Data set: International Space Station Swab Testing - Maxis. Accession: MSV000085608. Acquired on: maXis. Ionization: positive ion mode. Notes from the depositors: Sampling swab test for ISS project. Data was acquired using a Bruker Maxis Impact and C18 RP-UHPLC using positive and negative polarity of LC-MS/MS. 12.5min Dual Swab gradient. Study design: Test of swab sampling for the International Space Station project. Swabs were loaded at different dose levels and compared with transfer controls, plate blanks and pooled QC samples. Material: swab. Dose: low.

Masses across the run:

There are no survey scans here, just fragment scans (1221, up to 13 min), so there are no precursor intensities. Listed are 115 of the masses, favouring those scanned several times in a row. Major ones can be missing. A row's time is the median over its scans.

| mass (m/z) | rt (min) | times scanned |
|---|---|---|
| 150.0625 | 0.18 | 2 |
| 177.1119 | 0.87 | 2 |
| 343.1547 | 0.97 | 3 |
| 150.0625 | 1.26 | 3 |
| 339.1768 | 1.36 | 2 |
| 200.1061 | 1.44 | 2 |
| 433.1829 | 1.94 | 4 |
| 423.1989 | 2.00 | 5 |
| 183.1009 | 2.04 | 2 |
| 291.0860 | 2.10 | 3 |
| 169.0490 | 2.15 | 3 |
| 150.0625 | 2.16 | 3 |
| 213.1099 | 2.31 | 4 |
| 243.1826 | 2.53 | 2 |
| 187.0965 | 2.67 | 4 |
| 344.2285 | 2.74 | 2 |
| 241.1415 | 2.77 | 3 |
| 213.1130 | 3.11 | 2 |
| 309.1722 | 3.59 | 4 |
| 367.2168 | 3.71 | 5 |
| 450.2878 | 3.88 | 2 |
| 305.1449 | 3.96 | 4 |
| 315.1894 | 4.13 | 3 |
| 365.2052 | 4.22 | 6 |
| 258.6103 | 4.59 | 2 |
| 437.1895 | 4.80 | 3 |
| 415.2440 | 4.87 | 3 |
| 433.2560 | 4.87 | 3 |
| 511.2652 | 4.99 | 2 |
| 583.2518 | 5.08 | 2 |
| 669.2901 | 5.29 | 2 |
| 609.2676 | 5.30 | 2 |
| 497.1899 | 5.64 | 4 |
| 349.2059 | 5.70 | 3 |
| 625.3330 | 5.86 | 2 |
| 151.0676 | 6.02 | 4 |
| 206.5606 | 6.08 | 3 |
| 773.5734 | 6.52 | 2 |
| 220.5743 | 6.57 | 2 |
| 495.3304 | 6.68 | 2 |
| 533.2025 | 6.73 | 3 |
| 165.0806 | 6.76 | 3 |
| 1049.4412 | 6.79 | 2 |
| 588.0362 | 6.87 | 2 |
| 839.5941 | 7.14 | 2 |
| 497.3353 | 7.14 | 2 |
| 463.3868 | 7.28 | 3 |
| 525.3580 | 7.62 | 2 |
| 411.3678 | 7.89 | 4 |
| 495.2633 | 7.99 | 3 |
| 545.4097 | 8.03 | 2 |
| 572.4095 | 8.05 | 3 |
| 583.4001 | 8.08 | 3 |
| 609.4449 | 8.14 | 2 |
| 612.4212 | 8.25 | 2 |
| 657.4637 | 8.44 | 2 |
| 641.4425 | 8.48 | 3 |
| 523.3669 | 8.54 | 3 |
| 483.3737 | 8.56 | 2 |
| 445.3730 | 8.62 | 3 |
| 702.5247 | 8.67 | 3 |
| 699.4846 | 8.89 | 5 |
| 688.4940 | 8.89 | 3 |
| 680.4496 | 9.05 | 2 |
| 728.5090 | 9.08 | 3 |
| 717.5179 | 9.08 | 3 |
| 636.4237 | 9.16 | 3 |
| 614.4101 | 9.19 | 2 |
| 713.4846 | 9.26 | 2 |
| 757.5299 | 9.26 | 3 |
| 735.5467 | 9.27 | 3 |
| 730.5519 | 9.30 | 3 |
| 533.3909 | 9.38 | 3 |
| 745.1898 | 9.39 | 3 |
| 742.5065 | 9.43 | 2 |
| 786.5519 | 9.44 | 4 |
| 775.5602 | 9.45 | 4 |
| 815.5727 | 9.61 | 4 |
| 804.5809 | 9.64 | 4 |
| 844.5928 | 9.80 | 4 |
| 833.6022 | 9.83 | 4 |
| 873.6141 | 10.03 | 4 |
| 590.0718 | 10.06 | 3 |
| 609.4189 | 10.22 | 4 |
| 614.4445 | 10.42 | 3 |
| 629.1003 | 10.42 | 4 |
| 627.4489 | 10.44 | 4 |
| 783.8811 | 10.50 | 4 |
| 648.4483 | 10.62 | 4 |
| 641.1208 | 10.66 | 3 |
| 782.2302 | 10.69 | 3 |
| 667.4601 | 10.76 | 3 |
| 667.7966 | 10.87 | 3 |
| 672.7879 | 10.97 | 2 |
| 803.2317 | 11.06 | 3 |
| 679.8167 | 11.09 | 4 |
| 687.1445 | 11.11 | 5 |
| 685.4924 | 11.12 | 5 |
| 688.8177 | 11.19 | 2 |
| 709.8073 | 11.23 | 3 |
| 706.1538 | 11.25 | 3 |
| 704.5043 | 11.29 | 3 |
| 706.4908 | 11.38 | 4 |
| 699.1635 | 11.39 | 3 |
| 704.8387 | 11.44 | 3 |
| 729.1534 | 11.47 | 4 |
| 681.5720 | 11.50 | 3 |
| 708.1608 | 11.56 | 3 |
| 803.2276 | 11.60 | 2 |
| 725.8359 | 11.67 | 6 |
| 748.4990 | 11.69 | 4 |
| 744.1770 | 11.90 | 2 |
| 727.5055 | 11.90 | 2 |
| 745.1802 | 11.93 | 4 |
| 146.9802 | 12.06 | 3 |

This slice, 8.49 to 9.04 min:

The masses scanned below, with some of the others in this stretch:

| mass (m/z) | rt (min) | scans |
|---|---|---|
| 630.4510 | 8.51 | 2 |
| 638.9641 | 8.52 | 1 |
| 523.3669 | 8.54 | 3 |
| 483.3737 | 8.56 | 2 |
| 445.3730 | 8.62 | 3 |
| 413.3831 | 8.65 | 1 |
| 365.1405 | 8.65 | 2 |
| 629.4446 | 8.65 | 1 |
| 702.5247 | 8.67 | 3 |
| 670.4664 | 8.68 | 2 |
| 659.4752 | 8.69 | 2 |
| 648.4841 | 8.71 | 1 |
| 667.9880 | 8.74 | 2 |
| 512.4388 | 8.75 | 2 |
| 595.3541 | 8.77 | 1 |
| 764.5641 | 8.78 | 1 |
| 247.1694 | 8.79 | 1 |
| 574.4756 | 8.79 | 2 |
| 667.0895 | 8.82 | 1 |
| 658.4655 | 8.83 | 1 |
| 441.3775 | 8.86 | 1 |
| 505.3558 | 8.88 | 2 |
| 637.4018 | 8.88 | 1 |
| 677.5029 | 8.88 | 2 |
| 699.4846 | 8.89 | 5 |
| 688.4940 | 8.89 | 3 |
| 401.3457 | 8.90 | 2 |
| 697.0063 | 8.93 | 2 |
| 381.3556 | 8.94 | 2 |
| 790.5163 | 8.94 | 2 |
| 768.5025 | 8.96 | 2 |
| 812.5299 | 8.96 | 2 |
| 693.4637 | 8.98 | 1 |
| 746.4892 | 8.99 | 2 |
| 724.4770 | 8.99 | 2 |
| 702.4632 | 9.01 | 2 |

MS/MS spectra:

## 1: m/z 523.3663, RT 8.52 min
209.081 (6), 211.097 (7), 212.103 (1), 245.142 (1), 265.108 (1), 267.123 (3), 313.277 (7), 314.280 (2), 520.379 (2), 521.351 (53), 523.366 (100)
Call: Tentative composition C28H52NaO7+.

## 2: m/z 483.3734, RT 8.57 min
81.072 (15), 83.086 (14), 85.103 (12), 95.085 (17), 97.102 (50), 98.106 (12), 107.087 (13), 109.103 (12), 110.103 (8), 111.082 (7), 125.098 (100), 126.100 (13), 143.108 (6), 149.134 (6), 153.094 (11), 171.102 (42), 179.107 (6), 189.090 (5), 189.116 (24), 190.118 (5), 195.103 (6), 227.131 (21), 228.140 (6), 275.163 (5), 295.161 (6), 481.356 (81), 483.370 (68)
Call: Fragments with one fitting formula: 149.134 C11H17+, 109.103 C8H13+, 107.087 C8H11+, 97.102 C7H13+, 85.103 C6H13+, 83.086 C6H11+. No confident formula. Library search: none.

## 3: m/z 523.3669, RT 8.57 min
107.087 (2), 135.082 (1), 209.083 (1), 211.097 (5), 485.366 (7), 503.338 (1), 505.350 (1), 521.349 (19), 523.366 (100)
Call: Tentative composition C28H52NaO7+. A better scan would help confirm this.

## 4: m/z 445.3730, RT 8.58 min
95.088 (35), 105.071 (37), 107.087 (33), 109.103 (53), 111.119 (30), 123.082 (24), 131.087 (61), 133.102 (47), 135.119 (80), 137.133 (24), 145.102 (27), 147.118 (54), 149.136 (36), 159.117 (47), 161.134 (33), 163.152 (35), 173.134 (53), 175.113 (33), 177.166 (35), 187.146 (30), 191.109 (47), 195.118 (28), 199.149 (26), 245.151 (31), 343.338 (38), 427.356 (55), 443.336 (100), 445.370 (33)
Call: Tentative composition C29H49O3+. This spectrum alone may not be enough to confirm it. Estimated probability 0.65.
Peak assignments: m/z 95.088 C7H11+; m/z 105.071 C8H9+; m/z 107.087 C8H11+; m/z 109.103 C8H13+; m/z 111.119 C8H15+; m/z 123.082 C8H11O+; m/z 131.087 C10H11+; m/z 133.102 C10H13+; m/z 135.119 C10H15+; m/z 137.133 C10H17+; m/z 145.102 C11H13+; m/z 147.118 C11H15+; m/z 159.117 C12H15+; m/z 161.134 C12H17+; m/z 173.134 C13H17+; m/z 175.113 C12H15O+; m/z 177.166 C13H21+; m/z 191.109 C12H15O2+; m/z 195.118 C15H15+; m/z 199.149 C15H19+; m/z 245.151 C16H21O2+; m/z 343.338 C25H43+; m/z 427.356 C29H47O2+ loss of H2O; m/z 445.370 precursor

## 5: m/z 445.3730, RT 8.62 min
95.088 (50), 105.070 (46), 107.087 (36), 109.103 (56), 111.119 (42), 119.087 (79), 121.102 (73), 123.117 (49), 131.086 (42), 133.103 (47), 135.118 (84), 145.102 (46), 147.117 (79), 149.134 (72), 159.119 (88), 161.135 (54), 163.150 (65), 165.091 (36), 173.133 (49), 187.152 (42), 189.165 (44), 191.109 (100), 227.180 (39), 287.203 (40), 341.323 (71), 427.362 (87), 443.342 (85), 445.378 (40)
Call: Losses from the precursor: H2O to 427.362. Candidate ion formulas, none certain: C29H49O3+, score 0.69. If C29H49O3+: peaks explained: 427.362 C29H47O2+, 341.323 C25H41+, 287.203 C19H27O2+, 227.180 C17H23+, 191.109 C12H15O2+, 189.165 C14H21+, 173.133 C13H17+, 165.091 C10H13O2+, 163.150 C12H19+, 161.135 C12H17+, 159.119 C12H15+, 149.134 C11H17+, 147.117 C11H15+, 145.102 C11H13+, 135.118 C10H15+, 133.103 C10H13+, 131.086 C10H11+, 123.117 C9H15+, 121.102 C9H13+, 119.087 C9H11+, 109.103 C8H13+, 107.087 C8H11+, 105.070 C8H9+. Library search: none.

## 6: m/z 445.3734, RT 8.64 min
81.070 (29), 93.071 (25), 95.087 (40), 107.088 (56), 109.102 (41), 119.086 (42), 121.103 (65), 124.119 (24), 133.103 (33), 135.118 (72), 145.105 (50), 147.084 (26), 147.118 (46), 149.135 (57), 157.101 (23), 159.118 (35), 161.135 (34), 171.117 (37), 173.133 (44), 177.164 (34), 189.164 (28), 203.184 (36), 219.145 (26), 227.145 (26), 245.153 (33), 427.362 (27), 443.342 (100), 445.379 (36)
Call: Losses from the precursor: H2O to 427.362. Fragments with one fitting formula: 121.103 C9H13+, 95.087 C7H11+, 93.071 C7H9+. No confident formula. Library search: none.

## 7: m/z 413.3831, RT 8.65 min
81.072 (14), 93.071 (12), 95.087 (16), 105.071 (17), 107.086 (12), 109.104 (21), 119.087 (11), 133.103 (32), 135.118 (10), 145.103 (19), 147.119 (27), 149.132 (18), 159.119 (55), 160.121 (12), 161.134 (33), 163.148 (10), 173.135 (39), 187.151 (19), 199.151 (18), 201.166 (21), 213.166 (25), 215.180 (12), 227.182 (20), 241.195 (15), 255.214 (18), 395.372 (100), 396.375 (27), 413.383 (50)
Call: Composition C29H49O+; not identified further. Estimated probability 1.00. Class: Steroids and steroid derivatives.
Peak assignments: m/z 81.072 C6H9+; m/z 93.071 C7H9+; m/z 95.087 C7H11+; m/z 105.071 C8H9+; m/z 107.086 C8H11+; m/z 119.087 C9H11+; m/z 133.103 C10H13+; m/z 135.118 C10H15+; m/z 145.103 C11H13+; m/z 147.119 C11H15+; m/z 149.132 C11H17+; m/z 159.119 C12H15+; m/z 161.134 C12H17+; m/z 163.148 C12H19+; m/z 187.151 C14H19+; m/z 201.166 C15H21+; m/z 213.166 C16H21+; m/z 215.180 C16H23+; m/z 227.182 C17H23+; m/z 241.195 C18H25+; m/z 255.214 C19H27+; m/z 395.372 C29H47+ loss of H2O; m/z 413.383 precursor

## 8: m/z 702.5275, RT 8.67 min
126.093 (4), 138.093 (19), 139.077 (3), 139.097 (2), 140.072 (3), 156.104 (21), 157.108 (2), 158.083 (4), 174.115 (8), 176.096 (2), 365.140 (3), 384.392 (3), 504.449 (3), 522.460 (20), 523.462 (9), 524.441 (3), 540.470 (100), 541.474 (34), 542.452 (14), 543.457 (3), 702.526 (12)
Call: Losses from the precursor: C6H10O5 to 540.470, C6H12O6 to 522.460. Fragments with one fitting formula: 156.104 C8H14NO2+. No confident formula. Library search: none.

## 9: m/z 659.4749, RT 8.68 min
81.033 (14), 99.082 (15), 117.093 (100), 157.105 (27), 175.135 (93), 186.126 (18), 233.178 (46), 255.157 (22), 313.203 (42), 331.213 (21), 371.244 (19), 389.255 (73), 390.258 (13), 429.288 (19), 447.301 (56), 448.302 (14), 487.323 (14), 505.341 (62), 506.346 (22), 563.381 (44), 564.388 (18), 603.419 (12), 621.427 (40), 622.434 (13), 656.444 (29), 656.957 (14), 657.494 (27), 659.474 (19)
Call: Losses from the precursor: C4H8 to 603.419. Candidate ion formulas, none certain: C36H67O10+, score 0.31. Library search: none.

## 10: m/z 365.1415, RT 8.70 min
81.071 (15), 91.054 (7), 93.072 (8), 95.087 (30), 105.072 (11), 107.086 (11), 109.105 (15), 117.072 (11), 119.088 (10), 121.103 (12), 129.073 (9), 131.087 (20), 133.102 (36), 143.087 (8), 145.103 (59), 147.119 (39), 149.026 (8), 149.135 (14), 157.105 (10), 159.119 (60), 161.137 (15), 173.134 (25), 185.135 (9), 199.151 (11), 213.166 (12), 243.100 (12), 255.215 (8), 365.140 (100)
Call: Tentative composition C22H21O5+.

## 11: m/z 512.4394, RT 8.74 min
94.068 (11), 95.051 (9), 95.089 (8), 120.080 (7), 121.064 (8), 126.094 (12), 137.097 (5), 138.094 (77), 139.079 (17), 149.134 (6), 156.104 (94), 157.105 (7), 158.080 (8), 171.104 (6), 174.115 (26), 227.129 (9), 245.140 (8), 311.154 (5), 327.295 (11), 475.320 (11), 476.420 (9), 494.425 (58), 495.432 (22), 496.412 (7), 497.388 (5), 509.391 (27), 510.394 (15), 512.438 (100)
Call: Fragments with one fitting formula: 149.134 C11H17+, 126.094 C7H12NO+, 95.051 C6H7O+. No confident formula. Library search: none.

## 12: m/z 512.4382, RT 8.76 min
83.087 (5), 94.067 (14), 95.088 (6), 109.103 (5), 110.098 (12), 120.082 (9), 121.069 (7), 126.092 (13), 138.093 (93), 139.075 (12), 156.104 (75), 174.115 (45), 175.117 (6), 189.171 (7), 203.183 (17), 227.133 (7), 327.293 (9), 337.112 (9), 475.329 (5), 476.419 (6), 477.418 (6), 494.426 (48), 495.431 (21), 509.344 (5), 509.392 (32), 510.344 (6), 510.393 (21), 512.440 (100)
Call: Losses from the precursor: H2O to 494.426. Fragments with one fitting formula: 110.098 C7H12N+, 109.103 C8H13+, 95.088 C7H11+, 94.067 C6H8N+, 83.087 C6H11+. No confident formula. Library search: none.

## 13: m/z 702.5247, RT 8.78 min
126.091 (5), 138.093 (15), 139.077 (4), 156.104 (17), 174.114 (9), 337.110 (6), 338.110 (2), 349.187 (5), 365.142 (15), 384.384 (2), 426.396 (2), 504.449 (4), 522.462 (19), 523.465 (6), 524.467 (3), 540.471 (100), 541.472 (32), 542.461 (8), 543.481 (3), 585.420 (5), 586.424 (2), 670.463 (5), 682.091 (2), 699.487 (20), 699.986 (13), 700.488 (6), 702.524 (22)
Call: Losses from the precursor: C6H10O5 to 540.471, C6H12O6 to 522.462. No confident formula. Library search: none.

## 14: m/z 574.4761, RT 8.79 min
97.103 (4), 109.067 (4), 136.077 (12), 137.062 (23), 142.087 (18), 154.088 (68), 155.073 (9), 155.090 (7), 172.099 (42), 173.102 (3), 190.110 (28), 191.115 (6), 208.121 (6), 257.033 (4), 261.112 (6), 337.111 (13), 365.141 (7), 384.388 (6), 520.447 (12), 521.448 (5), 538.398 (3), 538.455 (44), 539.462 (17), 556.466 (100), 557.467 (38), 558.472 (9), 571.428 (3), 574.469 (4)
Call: Losses from the precursor: H2O to 556.466, 2 H2O to 538.455, 3 H2O to 520.447. No confident formula. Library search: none.

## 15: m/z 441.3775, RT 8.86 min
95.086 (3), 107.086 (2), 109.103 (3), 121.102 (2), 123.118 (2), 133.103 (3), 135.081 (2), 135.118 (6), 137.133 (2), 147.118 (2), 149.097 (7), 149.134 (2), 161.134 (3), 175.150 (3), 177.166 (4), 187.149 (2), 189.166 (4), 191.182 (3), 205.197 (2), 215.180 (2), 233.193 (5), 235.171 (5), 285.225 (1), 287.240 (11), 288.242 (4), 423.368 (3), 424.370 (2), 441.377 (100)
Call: [M+H]+ of C30H48O2, probably 11-oxo-alpha-amyrin, CC1CCC2(C)CCC3(C)C(=CC(=O)C4C5(C)CCC(O)C(C)(C)C5CCC43C)C2C1C. Estimated probability 0.73. Class: Prenol lipids.
Ranked candidates for C30H48O2 [M+H]+: 11-oxo-alpha-amyrin, CC1CCC2(C)CCC3(C)C(=CC(=O)C4C5(C)CCC(O)C(C)(C)C5CCC43C)C2C1C: 0.73; 11-oxo-beta-amyrin, CC1(C)CCC2(C)CCC3(C)C(=CC(=O)C4C5(C)CCC(O)C(C)(C)C5CCC43C)C2C1: 0.16; other: 0.11
Peak assignments: m/z 95.086 C7H11+; m/z 107.086 C8H11+; m/z 109.103 C8H13+; m/z 121.102 C9H13+; m/z 123.118 C9H15+; m/z 133.103 C10H13+; m/z 135.081 C9H11O+; m/z 135.118 C10H15+; m/z 137.133 C10H17+; m/z 147.118 C11H15+; m/z 149.097 C10H13O+; m/z 149.134 C11H17+; m/z 161.134 C12H17+; m/z 175.150 C13H19+; m/z 177.166 C13H21+; m/z 187.149 C14H19+; m/z 189.166 C14H21+; m/z 191.182 C14H23+; m/z 205.197 C15H25+; m/z 215.180 C16H23+; m/z 233.193 C16H25O+; m/z 235.171 C15H23O2+; m/z 285.225 C20H29O+; m/z 287.240 C20H31O+; m/z 423.368 C30H47O+ loss of H2O; m/z 441.377 precursor

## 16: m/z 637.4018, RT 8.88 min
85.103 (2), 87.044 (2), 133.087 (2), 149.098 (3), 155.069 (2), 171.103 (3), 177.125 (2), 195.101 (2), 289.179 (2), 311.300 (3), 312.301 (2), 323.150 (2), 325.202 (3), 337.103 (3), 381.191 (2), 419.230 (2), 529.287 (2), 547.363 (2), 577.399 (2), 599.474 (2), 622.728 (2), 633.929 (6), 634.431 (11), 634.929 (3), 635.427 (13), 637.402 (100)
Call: Fragments with one fitting formula: 87.044 C4H7O2+, 85.103 C6H13+. No confident formula. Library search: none.

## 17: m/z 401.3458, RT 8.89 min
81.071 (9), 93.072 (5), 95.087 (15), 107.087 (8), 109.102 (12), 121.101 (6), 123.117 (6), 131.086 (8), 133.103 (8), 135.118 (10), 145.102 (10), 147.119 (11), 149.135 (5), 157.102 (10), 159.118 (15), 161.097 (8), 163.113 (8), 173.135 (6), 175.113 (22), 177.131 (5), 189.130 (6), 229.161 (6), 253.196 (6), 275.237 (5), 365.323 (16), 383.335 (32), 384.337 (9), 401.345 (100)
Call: Tentative composition C27H45O2+. A better scan would help confirm this. Estimated probability 0.70.
Ranked candidates for C27H44O2 [M+H]+: alfacalcidol, C=C1C(=CC=C2CCCC3(C)C2CCC3C(C)CCCC(C)C)CC(O)CC1O: 0.06; 7-Oxocholesterol, CC(C)CCCC(C)C1CCC2C3C(=O)C=C4CC(O)CCC4(C)C3CCC12C: 0.04; 3beta-hydroxy-5-cholesten-26-al, CC(C=O)CCCC(C)C1CCC2C3CC=C4CC(O)CCC4(C)C3CCC12C: 0.04; other: 0.86
Peak assignments: m/z 81.071 C6H9+; m/z 93.072 C7H9+; m/z 95.087 C7H11+; m/z 107.087 C8H11+; m/z 109.102 C8H13+; m/z 121.101 C9H13+; m/z 123.117 C9H15+; m/z 131.086 C10H11+; m/z 133.103 C10H13+; m/z 135.118 C10H15+; m/z 145.102 C11H13+; m/z 147.119 C11H15+; m/z 157.102 C12H13+; m/z 159.118 C12H15+; m/z 161.097 C11H13O+; m/z 163.113 C11H15O+; m/z 173.135 C13H17+; m/z 175.113 C12H15O+; m/z 229.161 C16H21O+; m/z 275.237 C19H31O+; m/z 365.323 C27H41+ loss of 2 H2O; m/z 383.335 C27H43O+ loss of H2O; m/z 401.345 precursor

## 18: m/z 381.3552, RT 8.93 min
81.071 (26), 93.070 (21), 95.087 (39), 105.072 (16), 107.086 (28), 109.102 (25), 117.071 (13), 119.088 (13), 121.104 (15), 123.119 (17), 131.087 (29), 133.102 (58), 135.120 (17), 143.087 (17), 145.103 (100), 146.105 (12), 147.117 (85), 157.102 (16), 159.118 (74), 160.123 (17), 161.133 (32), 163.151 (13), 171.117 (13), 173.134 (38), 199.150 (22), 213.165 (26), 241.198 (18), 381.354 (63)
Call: C28H45+; most likely C28H48O2 as [M+H-2H2O]+. No structure assigned. Estimated probability 0.72.
Peak assignments: m/z 81.071 C6H9+; m/z 93.070 C7H9+; m/z 95.087 C7H11+; m/z 105.072 C8H9+; m/z 107.086 C8H11+; m/z 109.102 C8H13+; m/z 117.071 C9H9+; m/z 119.088 C9H11+; m/z 123.119 C9H15+; m/z 131.087 C10H11+; m/z 133.102 C10H13+; m/z 143.087 C11H11+; m/z 145.103 C11H13+; m/z 147.117 C11H15+; m/z 157.102 C12H13+; m/z 159.118 C12H15+; m/z 161.133 C12H17+; m/z 171.117 C13H15+; m/z 173.134 C13H17+; m/z 199.150 C15H19+; m/z 213.165 C16H21+; m/z 241.198 C18H25+; m/z 381.354 precursor

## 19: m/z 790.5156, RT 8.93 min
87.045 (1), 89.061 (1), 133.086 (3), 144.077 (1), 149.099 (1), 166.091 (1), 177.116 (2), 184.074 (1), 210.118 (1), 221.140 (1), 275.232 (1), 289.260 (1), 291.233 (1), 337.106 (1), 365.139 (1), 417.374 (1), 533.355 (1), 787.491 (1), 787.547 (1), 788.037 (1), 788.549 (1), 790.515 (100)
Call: Fragments with one fitting formula: 89.061 C4H9O2+, 87.045 C4H7O2+. No confident formula. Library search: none.

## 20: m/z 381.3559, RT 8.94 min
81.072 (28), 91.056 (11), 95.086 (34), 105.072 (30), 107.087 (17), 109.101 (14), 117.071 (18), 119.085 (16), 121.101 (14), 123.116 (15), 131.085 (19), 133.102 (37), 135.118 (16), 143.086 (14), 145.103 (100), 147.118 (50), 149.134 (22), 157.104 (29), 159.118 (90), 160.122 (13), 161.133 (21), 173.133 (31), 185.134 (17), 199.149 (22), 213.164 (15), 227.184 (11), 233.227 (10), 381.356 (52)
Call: C28H45+; most likely C28H48O2 as [M+H-2H2O]+. No structure assigned. Estimated probability 0.72.
Peak assignments: m/z 81.072 C6H9+; m/z 91.056 C7H7+; m/z 95.086 C7H11+; m/z 105.072 C8H9+; m/z 107.087 C8H11+; m/z 109.101 C8H13+; m/z 117.071 C9H9+; m/z 119.085 C9H11+; m/z 121.101 C9H13+; m/z 123.116 C9H15+; m/z 131.085 C10H11+; m/z 133.102 C10H13+; m/z 135.118 C10H15+; m/z 143.086 C11H11+; m/z 145.103 C11H13+; m/z 147.118 C11H15+; m/z 149.134 C11H17+; m/z 159.118 C12H15+; m/z 161.133 C12H17+; m/z 173.133 C13H17+; m/z 185.134 C14H17+; m/z 199.149 C15H19+; m/z 213.164 C16H21+; m/z 233.227 C17H29+; m/z 381.356 precursor

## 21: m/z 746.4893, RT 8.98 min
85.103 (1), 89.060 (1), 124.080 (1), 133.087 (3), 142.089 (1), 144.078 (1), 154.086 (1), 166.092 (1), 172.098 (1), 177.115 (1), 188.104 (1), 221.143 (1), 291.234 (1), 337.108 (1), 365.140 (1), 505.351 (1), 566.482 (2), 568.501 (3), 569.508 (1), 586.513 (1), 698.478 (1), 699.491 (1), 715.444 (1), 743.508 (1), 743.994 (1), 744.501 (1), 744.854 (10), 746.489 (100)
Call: Fragments with one fitting formula: 142.089 C7H12NO2+, 89.060 C4H9O2+, 85.103 C6H13+. No confident formula. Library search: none.

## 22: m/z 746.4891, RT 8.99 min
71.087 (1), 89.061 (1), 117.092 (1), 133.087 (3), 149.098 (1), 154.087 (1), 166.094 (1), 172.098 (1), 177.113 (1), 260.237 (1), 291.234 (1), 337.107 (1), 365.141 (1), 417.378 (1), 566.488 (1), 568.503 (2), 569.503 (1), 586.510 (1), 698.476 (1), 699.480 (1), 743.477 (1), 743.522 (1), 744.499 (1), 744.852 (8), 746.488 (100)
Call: Fragments with one fitting formula: 89.061 C4H9O2+, 71.087 C5H11+. No confident formula. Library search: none.

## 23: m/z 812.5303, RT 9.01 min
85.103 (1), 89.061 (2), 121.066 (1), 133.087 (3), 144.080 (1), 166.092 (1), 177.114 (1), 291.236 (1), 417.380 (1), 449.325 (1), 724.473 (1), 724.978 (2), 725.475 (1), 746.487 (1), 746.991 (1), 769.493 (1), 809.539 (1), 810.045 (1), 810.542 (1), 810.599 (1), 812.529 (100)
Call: Fragments with one fitting formula: 89.061 C4H9O2+, 85.103 C6H13+. No confident formula. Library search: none.

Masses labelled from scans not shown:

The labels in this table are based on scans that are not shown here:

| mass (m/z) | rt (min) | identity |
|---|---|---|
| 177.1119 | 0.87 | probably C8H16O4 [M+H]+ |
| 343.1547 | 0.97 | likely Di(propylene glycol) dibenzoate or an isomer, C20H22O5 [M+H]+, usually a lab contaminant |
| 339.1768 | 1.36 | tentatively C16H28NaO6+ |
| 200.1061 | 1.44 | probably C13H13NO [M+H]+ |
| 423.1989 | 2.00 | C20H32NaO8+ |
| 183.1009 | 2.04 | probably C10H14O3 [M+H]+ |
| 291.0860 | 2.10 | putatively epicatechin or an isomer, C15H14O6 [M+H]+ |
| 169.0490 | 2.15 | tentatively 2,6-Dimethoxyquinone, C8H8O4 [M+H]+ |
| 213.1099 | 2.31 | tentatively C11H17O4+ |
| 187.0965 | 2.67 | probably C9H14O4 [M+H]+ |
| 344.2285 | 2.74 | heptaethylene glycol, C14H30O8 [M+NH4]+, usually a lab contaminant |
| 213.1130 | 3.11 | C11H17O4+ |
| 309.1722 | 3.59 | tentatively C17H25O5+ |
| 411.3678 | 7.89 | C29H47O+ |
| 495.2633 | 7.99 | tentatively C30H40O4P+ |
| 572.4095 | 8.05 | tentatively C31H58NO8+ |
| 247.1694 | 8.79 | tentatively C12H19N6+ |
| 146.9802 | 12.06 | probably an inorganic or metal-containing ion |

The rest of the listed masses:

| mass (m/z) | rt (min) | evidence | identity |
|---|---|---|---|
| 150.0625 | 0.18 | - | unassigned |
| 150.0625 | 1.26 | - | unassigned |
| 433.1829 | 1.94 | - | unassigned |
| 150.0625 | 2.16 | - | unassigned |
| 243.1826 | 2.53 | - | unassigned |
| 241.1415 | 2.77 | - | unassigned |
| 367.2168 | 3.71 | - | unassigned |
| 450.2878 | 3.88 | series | likely an ethoxylated polymer, in a series 44.026 Da apart in neutral mass |
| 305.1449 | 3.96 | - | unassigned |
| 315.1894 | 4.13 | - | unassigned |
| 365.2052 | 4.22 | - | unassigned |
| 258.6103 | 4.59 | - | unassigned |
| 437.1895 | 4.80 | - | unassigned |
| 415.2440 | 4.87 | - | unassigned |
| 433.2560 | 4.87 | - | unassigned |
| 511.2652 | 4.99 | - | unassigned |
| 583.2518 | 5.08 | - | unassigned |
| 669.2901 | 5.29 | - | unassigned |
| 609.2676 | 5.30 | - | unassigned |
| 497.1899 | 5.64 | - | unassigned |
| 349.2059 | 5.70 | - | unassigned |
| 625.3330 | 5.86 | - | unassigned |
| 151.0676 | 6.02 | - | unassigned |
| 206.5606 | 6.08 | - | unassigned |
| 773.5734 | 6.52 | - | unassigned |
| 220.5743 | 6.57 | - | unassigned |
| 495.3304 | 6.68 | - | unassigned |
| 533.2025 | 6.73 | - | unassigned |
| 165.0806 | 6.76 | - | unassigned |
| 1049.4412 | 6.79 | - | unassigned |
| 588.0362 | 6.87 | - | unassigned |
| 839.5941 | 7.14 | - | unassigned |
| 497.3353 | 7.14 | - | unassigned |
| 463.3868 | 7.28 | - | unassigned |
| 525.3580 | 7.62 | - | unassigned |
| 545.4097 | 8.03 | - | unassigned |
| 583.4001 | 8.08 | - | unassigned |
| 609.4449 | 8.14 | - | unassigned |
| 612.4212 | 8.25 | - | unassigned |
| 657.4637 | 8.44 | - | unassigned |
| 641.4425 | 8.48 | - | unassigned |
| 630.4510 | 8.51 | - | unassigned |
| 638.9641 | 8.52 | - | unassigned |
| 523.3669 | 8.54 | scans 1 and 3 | tentatively C28H52NaO7+ |
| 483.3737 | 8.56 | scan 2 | unassigned |
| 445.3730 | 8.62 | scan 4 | tentatively C29H49O3+ |
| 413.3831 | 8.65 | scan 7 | C29H49O+ |
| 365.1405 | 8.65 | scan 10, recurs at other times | tentatively C22H21O5+ (perhaps background, or a peak's tail) |
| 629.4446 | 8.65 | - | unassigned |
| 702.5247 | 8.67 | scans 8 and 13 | unassigned |
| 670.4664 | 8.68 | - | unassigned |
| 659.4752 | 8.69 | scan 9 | unassigned |
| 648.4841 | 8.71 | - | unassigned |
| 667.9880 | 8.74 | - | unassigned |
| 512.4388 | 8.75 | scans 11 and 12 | unassigned |
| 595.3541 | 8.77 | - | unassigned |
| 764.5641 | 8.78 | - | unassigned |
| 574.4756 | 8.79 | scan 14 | unassigned |
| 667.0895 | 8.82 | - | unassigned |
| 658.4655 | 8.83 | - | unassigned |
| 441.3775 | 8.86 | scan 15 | likely 11-oxo-alpha-amyrin, C30H48O2 [M+H]+ |
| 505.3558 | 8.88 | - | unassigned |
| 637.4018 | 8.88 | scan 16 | unassigned |
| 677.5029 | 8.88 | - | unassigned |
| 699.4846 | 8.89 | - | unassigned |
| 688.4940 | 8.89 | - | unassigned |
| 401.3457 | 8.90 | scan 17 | tentatively C27H45O2+ |
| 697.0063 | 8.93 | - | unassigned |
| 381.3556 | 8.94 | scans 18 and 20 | probably C28H48O2 [M+H-2H2O]+ |
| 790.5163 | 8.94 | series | likely an ethoxylated polymer, in a series 44.026 Da apart in neutral mass |
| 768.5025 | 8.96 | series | likely an ethoxylated polymer, in a series 44.026 Da apart in neutral mass |
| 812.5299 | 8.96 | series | likely an ethoxylated polymer, in a series 44.026 Da apart in neutral mass |
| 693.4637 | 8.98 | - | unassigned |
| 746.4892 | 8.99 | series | likely an ethoxylated polymer, in a series 44.026 Da apart in neutral mass |
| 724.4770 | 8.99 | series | likely an ethoxylated polymer, in a series 44.026 Da apart in neutral mass |
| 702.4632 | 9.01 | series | likely an ethoxylated polymer, in a series 44.026 Da apart in neutral mass |
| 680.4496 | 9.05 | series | likely an ethoxylated polymer, in a series 44.026 Da apart in neutral mass |
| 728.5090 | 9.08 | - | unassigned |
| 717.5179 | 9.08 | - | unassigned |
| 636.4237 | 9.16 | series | likely an ethoxylated polymer, in a series 44.026 Da apart in neutral mass |
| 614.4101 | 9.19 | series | likely an ethoxylated polymer, in a series 44.026 Da apart in neutral mass |
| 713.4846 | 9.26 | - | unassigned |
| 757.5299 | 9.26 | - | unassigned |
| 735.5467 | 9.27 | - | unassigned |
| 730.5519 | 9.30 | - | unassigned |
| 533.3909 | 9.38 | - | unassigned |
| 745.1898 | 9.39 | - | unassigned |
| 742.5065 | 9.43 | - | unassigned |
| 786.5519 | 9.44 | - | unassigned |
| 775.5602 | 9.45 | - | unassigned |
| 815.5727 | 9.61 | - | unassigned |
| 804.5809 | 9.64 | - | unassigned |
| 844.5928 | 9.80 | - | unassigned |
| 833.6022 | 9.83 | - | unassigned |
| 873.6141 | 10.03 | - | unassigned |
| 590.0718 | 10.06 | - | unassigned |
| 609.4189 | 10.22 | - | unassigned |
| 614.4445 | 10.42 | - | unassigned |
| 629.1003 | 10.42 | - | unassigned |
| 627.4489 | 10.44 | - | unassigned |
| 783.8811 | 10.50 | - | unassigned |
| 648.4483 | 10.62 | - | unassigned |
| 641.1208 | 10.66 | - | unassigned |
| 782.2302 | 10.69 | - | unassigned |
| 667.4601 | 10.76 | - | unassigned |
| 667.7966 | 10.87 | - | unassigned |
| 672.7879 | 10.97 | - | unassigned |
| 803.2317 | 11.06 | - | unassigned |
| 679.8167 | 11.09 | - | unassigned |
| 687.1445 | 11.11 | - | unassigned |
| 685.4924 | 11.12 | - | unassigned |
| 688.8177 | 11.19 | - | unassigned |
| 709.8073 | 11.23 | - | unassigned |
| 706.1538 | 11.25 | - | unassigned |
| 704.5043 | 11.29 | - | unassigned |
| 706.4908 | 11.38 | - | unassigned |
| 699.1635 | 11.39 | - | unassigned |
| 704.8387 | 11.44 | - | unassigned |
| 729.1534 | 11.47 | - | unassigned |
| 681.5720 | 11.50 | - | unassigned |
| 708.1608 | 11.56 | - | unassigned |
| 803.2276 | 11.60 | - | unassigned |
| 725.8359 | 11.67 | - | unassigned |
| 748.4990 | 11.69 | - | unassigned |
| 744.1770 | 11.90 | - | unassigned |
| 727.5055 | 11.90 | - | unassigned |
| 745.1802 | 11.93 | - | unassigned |